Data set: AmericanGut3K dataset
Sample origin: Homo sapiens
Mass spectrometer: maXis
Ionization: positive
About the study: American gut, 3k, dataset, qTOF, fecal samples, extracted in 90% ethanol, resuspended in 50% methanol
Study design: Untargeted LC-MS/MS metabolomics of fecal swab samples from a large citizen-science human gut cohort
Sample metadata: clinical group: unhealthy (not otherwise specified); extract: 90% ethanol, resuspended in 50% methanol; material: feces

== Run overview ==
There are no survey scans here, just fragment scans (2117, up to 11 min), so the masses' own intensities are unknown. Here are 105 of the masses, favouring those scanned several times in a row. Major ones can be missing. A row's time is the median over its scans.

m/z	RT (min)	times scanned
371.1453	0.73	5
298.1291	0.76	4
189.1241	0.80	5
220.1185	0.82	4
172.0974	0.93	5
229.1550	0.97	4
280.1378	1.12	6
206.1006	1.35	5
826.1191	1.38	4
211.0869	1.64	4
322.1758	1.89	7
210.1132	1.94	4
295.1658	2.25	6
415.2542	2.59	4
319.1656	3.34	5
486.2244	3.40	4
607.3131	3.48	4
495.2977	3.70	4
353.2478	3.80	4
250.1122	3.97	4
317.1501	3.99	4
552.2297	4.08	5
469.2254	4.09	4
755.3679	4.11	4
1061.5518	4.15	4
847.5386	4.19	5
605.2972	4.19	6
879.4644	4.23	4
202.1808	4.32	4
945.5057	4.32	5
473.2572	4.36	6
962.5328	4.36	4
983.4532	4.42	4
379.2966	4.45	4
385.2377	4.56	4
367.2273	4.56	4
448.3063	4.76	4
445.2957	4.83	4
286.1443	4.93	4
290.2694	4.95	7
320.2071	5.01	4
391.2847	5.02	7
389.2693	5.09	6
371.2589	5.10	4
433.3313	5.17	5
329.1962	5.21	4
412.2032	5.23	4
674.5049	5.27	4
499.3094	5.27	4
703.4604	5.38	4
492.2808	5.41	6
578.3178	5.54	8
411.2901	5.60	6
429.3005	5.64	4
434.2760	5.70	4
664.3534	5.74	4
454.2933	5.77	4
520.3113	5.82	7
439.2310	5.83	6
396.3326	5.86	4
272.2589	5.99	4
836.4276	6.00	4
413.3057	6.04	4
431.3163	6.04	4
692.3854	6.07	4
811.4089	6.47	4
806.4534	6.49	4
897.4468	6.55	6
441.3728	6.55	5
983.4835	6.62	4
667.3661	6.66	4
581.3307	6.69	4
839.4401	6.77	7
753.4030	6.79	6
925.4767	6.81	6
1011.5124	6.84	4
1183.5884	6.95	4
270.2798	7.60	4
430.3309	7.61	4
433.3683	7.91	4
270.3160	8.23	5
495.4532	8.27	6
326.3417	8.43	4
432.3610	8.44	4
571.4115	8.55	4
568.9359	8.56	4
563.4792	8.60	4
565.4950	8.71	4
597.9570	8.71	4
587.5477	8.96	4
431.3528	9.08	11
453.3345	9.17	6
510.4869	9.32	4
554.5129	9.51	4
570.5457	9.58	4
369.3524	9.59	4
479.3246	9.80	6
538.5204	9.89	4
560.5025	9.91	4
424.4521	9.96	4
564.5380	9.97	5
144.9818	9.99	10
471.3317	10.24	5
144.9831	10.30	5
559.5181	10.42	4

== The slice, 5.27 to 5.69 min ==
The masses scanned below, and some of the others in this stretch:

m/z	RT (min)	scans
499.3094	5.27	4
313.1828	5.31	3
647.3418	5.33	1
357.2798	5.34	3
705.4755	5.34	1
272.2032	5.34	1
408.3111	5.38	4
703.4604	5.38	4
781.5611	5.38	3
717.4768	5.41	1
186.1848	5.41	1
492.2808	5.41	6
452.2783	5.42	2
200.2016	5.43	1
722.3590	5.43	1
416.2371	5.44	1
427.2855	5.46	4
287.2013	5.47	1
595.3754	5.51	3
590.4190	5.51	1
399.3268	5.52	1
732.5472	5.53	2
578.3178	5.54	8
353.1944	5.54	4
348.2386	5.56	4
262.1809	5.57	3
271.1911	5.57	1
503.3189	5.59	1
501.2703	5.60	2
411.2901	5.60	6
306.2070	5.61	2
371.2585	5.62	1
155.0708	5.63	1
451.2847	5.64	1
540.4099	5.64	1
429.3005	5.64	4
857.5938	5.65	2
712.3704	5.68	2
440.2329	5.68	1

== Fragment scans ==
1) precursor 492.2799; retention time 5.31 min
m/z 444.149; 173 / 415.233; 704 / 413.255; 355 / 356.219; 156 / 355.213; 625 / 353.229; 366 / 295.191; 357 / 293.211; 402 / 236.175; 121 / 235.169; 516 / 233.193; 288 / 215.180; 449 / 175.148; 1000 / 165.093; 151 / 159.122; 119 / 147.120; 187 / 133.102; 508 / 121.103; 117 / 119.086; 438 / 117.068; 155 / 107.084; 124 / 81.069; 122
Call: The ion is C23H42NO10+. Confidence 0.94.
Peak formulas, by exact mass:
  81.069 C6H9+
  119.086 C9H11+
  175.148 C13H19+
  215.180 C16H23+
  235.169 C15H23O2+
  236.175 C15H24O2+•
  293.211 C18H29O3+
  295.191 C17H27O4+
  355.213 C22H29NO3+•
  413.255 C22H37O7+ (CH5NO3 lost)
  415.233 C21H35O8+ (C2H7NO2 lost)

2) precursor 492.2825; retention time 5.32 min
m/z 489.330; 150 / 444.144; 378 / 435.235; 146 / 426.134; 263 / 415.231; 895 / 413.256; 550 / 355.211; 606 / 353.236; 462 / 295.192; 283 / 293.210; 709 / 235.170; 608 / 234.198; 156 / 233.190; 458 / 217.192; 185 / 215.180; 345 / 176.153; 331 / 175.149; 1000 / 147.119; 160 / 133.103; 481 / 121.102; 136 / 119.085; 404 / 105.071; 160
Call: The ion is C23H42NO10+. Confidence 0.94.
Peak formulas, by exact mass:
  119.085 C9H11+
  175.149 C13H19+
  215.180 C16H23+
  233.190 C16H25O+
  234.198 C16H26O+•
  293.210 C18H29O3+
  295.192 C20H25NO+•
  355.211 C19H31O6+
  415.231 C21H35O8+ (C2H7NO2 lost)

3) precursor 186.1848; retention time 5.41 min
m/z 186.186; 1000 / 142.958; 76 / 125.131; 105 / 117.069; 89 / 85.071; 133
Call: Best ion formula, uncertain: C11H24NO+.

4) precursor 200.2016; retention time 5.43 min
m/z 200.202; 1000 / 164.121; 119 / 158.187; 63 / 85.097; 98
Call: Best ion formula, uncertain: C12H26NO+. A better scan would help confirm this.

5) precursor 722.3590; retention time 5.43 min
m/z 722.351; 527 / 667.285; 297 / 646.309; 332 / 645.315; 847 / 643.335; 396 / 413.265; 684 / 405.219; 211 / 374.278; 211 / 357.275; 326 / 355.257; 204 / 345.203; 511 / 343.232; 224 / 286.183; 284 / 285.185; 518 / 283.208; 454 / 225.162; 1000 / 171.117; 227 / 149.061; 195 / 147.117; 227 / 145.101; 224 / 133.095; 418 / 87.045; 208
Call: By mass alone: 171.117 C13H15+, 147.117 C11H15+, 145.101 C11H13+, 87.045 C4H7O2+. No confident formula. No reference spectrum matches.

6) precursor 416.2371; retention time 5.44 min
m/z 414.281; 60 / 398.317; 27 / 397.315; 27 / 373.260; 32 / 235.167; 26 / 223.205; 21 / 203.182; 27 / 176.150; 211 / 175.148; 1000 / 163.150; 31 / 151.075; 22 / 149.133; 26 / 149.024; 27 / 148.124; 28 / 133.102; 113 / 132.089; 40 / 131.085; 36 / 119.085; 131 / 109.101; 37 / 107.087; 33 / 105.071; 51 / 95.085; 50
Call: Ion C23H34N3O2S+, likely [M+H]+ of C23H33N3O2S; structure open. Confidence 0.74.
Peak formulas, by exact mass:
  95.085 C7H11+
  105.071 C8H9+
  119.085 C9H11+
  175.148 C13H19+
Structure candidates for C23H33N3O2S [M+H]+, most likely first:
  Cc1cc(C(C)(C)C)cc(C)c1CN1CCN(c2ccc(S(N)(=O)=O)cc2)CC1, p=53%
  not listed, p=47%

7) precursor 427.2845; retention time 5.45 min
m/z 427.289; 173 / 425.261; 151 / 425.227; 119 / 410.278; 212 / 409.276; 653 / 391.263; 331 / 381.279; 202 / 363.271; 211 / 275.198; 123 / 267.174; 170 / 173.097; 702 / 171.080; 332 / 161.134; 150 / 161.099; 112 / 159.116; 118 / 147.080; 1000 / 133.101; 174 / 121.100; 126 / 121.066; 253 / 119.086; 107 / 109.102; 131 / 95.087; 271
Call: Best ion formula, uncertain: C27H39O4+. A better scan would help confirm this.

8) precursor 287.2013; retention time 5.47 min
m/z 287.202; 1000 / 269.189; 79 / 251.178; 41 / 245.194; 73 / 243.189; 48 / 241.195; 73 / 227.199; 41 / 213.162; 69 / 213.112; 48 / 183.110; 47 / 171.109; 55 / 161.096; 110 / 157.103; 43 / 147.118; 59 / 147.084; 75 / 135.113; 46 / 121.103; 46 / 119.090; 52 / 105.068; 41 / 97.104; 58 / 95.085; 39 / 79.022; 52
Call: The ion is C19H27O2+.

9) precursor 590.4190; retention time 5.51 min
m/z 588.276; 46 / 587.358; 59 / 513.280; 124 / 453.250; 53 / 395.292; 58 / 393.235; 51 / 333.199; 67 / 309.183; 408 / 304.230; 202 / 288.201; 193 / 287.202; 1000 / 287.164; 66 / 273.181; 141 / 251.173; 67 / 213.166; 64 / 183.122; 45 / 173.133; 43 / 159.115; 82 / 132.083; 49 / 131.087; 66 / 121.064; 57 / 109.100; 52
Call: The ion is C38H56NO4+. Another ion of the same compound would help confirm this.

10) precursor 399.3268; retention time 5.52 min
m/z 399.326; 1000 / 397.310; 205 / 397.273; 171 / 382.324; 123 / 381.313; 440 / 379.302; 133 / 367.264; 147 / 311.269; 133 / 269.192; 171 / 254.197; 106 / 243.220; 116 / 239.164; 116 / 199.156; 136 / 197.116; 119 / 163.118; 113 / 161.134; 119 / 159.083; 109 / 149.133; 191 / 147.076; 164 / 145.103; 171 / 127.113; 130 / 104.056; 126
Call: Best ion formula, uncertain: C27H43O2+.

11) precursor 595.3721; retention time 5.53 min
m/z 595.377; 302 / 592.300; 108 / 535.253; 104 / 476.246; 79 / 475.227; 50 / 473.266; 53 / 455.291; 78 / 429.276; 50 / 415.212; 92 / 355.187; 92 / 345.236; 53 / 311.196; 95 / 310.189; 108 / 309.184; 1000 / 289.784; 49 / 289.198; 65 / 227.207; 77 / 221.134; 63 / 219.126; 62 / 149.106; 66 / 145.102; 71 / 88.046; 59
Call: The ion is C38H52NaO4+. A better scan would help confirm this. Confidence 0.92.
Peak formulas, by exact mass:
  145.102 C11H13+
  311.196 C19H28NaO2+
  355.187 C20H28NaO4+
  595.377 C38H52NaO4+ (precursor)

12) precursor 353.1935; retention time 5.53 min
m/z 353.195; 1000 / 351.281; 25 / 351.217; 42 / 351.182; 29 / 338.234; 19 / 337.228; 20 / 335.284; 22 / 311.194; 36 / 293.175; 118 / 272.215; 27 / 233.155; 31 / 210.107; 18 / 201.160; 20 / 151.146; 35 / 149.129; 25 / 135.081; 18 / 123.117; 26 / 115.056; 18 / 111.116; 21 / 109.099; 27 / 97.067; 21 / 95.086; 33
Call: Best ion formula, uncertain: C17H30NaO6+.

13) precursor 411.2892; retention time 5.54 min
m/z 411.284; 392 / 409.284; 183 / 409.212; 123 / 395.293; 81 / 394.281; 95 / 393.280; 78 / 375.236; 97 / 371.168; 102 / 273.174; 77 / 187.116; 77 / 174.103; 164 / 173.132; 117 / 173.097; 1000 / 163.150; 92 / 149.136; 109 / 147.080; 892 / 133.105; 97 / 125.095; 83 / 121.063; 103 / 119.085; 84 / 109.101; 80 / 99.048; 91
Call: Ion C27H39O3+, likely [M+H]+ of C27H38O3; structure open.

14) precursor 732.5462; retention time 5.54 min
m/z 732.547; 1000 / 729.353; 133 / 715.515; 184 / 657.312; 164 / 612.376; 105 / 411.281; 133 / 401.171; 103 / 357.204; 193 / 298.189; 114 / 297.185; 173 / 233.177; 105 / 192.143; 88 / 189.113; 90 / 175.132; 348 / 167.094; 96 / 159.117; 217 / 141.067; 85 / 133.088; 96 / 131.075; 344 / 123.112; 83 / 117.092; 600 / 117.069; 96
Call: Best ion formula, uncertain: C36H78NO13+. Confidence 0.57. Likely class: Organooxygen compounds.
Peak formulas, by exact mass:
  117.069 C9H9+
  117.092 C6H13O2+
  159.117 C12H15+
  167.094 C9H13NO2+•
  175.132 C9H19O3+
  189.113 C9H17O4+
  233.177 C15H23NO+•
  297.185 C20H25O2+
  357.204 C22H29O4+
  715.515 C36H75O13+ (NH3 lost)
  732.547 C36H78NO13+ (precursor)

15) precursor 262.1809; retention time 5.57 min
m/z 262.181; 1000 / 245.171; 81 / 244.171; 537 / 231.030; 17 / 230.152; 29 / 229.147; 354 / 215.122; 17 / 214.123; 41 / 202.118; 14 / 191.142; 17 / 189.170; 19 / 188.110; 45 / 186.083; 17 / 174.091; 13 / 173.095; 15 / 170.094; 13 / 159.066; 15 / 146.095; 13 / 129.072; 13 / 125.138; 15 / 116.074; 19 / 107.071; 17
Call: Best ion formula, uncertain: C16H24NO2+. A better scan would help confirm this.

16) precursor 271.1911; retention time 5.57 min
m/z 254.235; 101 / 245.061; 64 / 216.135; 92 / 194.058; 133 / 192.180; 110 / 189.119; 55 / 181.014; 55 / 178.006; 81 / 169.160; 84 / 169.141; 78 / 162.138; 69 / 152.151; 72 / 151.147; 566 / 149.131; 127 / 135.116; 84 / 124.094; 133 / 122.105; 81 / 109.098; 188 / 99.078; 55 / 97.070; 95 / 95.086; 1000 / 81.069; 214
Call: Ion C15H27O4+, likely [M+H]+ of C15H26O4; structure open. A better scan would help confirm this. Confidence 0.81.
Peak formulas, by exact mass:
  81.069 C6H9+
  95.086 C7H11+
  135.116 C10H15+
  151.147 C11H19+

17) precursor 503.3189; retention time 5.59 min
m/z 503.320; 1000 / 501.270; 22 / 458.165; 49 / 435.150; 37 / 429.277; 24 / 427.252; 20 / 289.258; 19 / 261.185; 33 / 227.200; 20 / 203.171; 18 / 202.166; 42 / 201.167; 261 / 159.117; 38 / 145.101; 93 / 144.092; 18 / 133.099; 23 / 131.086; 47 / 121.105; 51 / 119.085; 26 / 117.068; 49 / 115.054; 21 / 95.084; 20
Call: By mass alone: 159.117 C12H15+, 145.101 C11H13+, 119.085 C9H11+, 115.054 C9H7+. No confident formula. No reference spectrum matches.

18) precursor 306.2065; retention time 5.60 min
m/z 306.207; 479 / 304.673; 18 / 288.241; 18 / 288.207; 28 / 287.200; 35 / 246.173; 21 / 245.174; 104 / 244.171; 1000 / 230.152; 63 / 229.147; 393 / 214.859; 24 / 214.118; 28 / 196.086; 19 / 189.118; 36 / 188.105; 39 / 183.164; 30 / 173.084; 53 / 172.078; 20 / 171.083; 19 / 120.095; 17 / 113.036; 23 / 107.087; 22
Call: The ion is C18H28NO3+. A better scan would help confirm this.

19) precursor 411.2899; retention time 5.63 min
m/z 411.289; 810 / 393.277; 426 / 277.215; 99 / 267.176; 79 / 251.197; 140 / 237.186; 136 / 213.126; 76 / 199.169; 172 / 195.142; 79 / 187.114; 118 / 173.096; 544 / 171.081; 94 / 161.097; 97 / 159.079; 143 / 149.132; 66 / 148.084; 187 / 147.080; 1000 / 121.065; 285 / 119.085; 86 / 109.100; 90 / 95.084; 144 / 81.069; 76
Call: The ion is C27H39O3+. Confidence 1.00. Likely class: Steroids and steroid derivatives.
Peak formulas, by exact mass:
  81.069 C6H9+
  109.100 C8H13+
  119.085 C9H11+
  121.065 C8H9O+
  147.080 C10H11O+
  149.132 C11H17+
  159.079 C11H11O+
  171.081 C12H11O+
  173.096 C12H13O+
  199.169 C12H23O2+
  213.126 C15H17O+
  237.186 C15H25O2+
  277.215 C18H29O2+
  393.277 C27H37O2+ (H2O lost)
  411.289 C27H39O3+ (precursor)

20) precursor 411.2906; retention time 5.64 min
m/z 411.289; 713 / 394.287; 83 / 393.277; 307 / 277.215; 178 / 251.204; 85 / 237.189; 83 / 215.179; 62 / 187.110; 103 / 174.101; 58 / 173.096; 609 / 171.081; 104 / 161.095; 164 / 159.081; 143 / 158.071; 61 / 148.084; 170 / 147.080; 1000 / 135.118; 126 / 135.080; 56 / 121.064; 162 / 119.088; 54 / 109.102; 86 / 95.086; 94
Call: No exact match. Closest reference: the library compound, CC(CCCO)C1CCC2C3C(O)CC4=CC(=O)C=CC4(C)C3CCC12C ([M+H-H2O]+ 355.2632), shifted by +56.0262 (+C3H4O). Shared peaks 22, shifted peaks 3. That gives C27H39O3+. The link is tentative.
Peak formulas, by exact mass:
  95.086 C7H11+
  109.102 C8H13+
  121.064 C8H9O+
  135.080 C9H11O+
  147.080 C10H11O+
  159.081 C11H11O+
  161.095 C11H13O+
  171.081 C12H11O+
  173.096 C12H13O+
  187.110 C13H15O+
  411.289 C27H39O3+ (precursor)

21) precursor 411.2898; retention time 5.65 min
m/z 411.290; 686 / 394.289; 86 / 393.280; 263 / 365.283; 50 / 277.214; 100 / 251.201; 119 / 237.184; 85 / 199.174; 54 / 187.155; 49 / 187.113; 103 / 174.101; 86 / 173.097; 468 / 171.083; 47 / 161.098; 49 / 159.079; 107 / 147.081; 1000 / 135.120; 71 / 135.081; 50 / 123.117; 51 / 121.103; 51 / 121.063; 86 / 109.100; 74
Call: The ion is C27H39O3+. Confidence 1.00. Likely class: Steroids and steroid derivatives.
Peak formulas, by exact mass:
  109.100 C8H13+
  123.117 C9H15+
  135.081 C9H11O+
  147.081 C10H11O+
  159.079 C11H11O+
  237.184 C15H25O2+
  251.201 C16H27O2+
  277.214 C18H29O2+
  365.283 C26H37O+ (CH2O2 lost)
  393.280 C27H37O2+ (H2O lost)
  411.290 C27H39O3+ (precursor)

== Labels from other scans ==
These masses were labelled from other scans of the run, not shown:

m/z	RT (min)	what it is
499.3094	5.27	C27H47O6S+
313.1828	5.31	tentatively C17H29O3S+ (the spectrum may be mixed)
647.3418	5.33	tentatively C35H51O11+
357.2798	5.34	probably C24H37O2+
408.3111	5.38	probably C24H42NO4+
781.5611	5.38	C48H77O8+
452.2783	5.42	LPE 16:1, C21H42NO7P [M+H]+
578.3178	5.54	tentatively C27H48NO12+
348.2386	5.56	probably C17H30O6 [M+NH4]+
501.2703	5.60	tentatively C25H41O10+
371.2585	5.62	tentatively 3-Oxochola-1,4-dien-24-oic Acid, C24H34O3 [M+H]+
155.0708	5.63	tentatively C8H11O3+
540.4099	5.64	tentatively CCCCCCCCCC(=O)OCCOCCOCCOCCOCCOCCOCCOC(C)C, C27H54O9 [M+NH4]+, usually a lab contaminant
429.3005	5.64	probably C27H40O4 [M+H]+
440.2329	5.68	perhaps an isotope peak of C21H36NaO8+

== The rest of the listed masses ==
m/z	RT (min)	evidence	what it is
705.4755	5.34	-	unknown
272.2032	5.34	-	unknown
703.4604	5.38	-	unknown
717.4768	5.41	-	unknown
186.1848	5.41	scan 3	tentatively C11H24NO+
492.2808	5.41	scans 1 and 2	C23H42NO10+
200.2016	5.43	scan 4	tentatively C12H26NO+
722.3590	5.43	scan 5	unknown
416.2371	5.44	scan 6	probably C23H33N3O2S [M+H]+
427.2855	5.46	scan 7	tentatively C27H39O4+
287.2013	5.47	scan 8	probably C19H27O2+
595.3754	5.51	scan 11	probably C38H52NaO4+
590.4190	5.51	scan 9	probably C38H56NO4+
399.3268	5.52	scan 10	tentatively C27H43O2+
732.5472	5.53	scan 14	tentatively C36H78NO13+
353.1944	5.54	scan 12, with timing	probably [M+Na]+ of the molecule that gives 348.2386 (C17H30O6)
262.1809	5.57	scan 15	tentatively C16H24NO2+
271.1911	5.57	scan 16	probably C15H26O4 [M+H]+
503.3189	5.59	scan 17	unknown
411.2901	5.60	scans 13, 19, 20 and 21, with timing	probably [M+H-H2O]+ of the molecule that gives 429.3005 (C27H40O4)
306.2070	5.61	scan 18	probably C18H28NO3+
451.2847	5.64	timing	probably [M+Na]+ of the molecule that gives 429.3005 (C27H40O4)
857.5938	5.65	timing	probably [2M+H]+ of the molecule that gives 429.3005 (C27H40O4)
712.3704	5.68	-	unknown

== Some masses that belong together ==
- At 5.56 min, 2 masses probably come from one molecule, C17H30O6: 348.2386 [M+NH4]+ and 353.1944 [M+Na]+.
- At 5.64 min, 4 masses probably come from one molecule, C27H40O4: 429.3005 [M+H]+, 451.2847 [M+Na]+, 411.2901 [M+H-H2O]+ and 857.5938 [2M+H]+.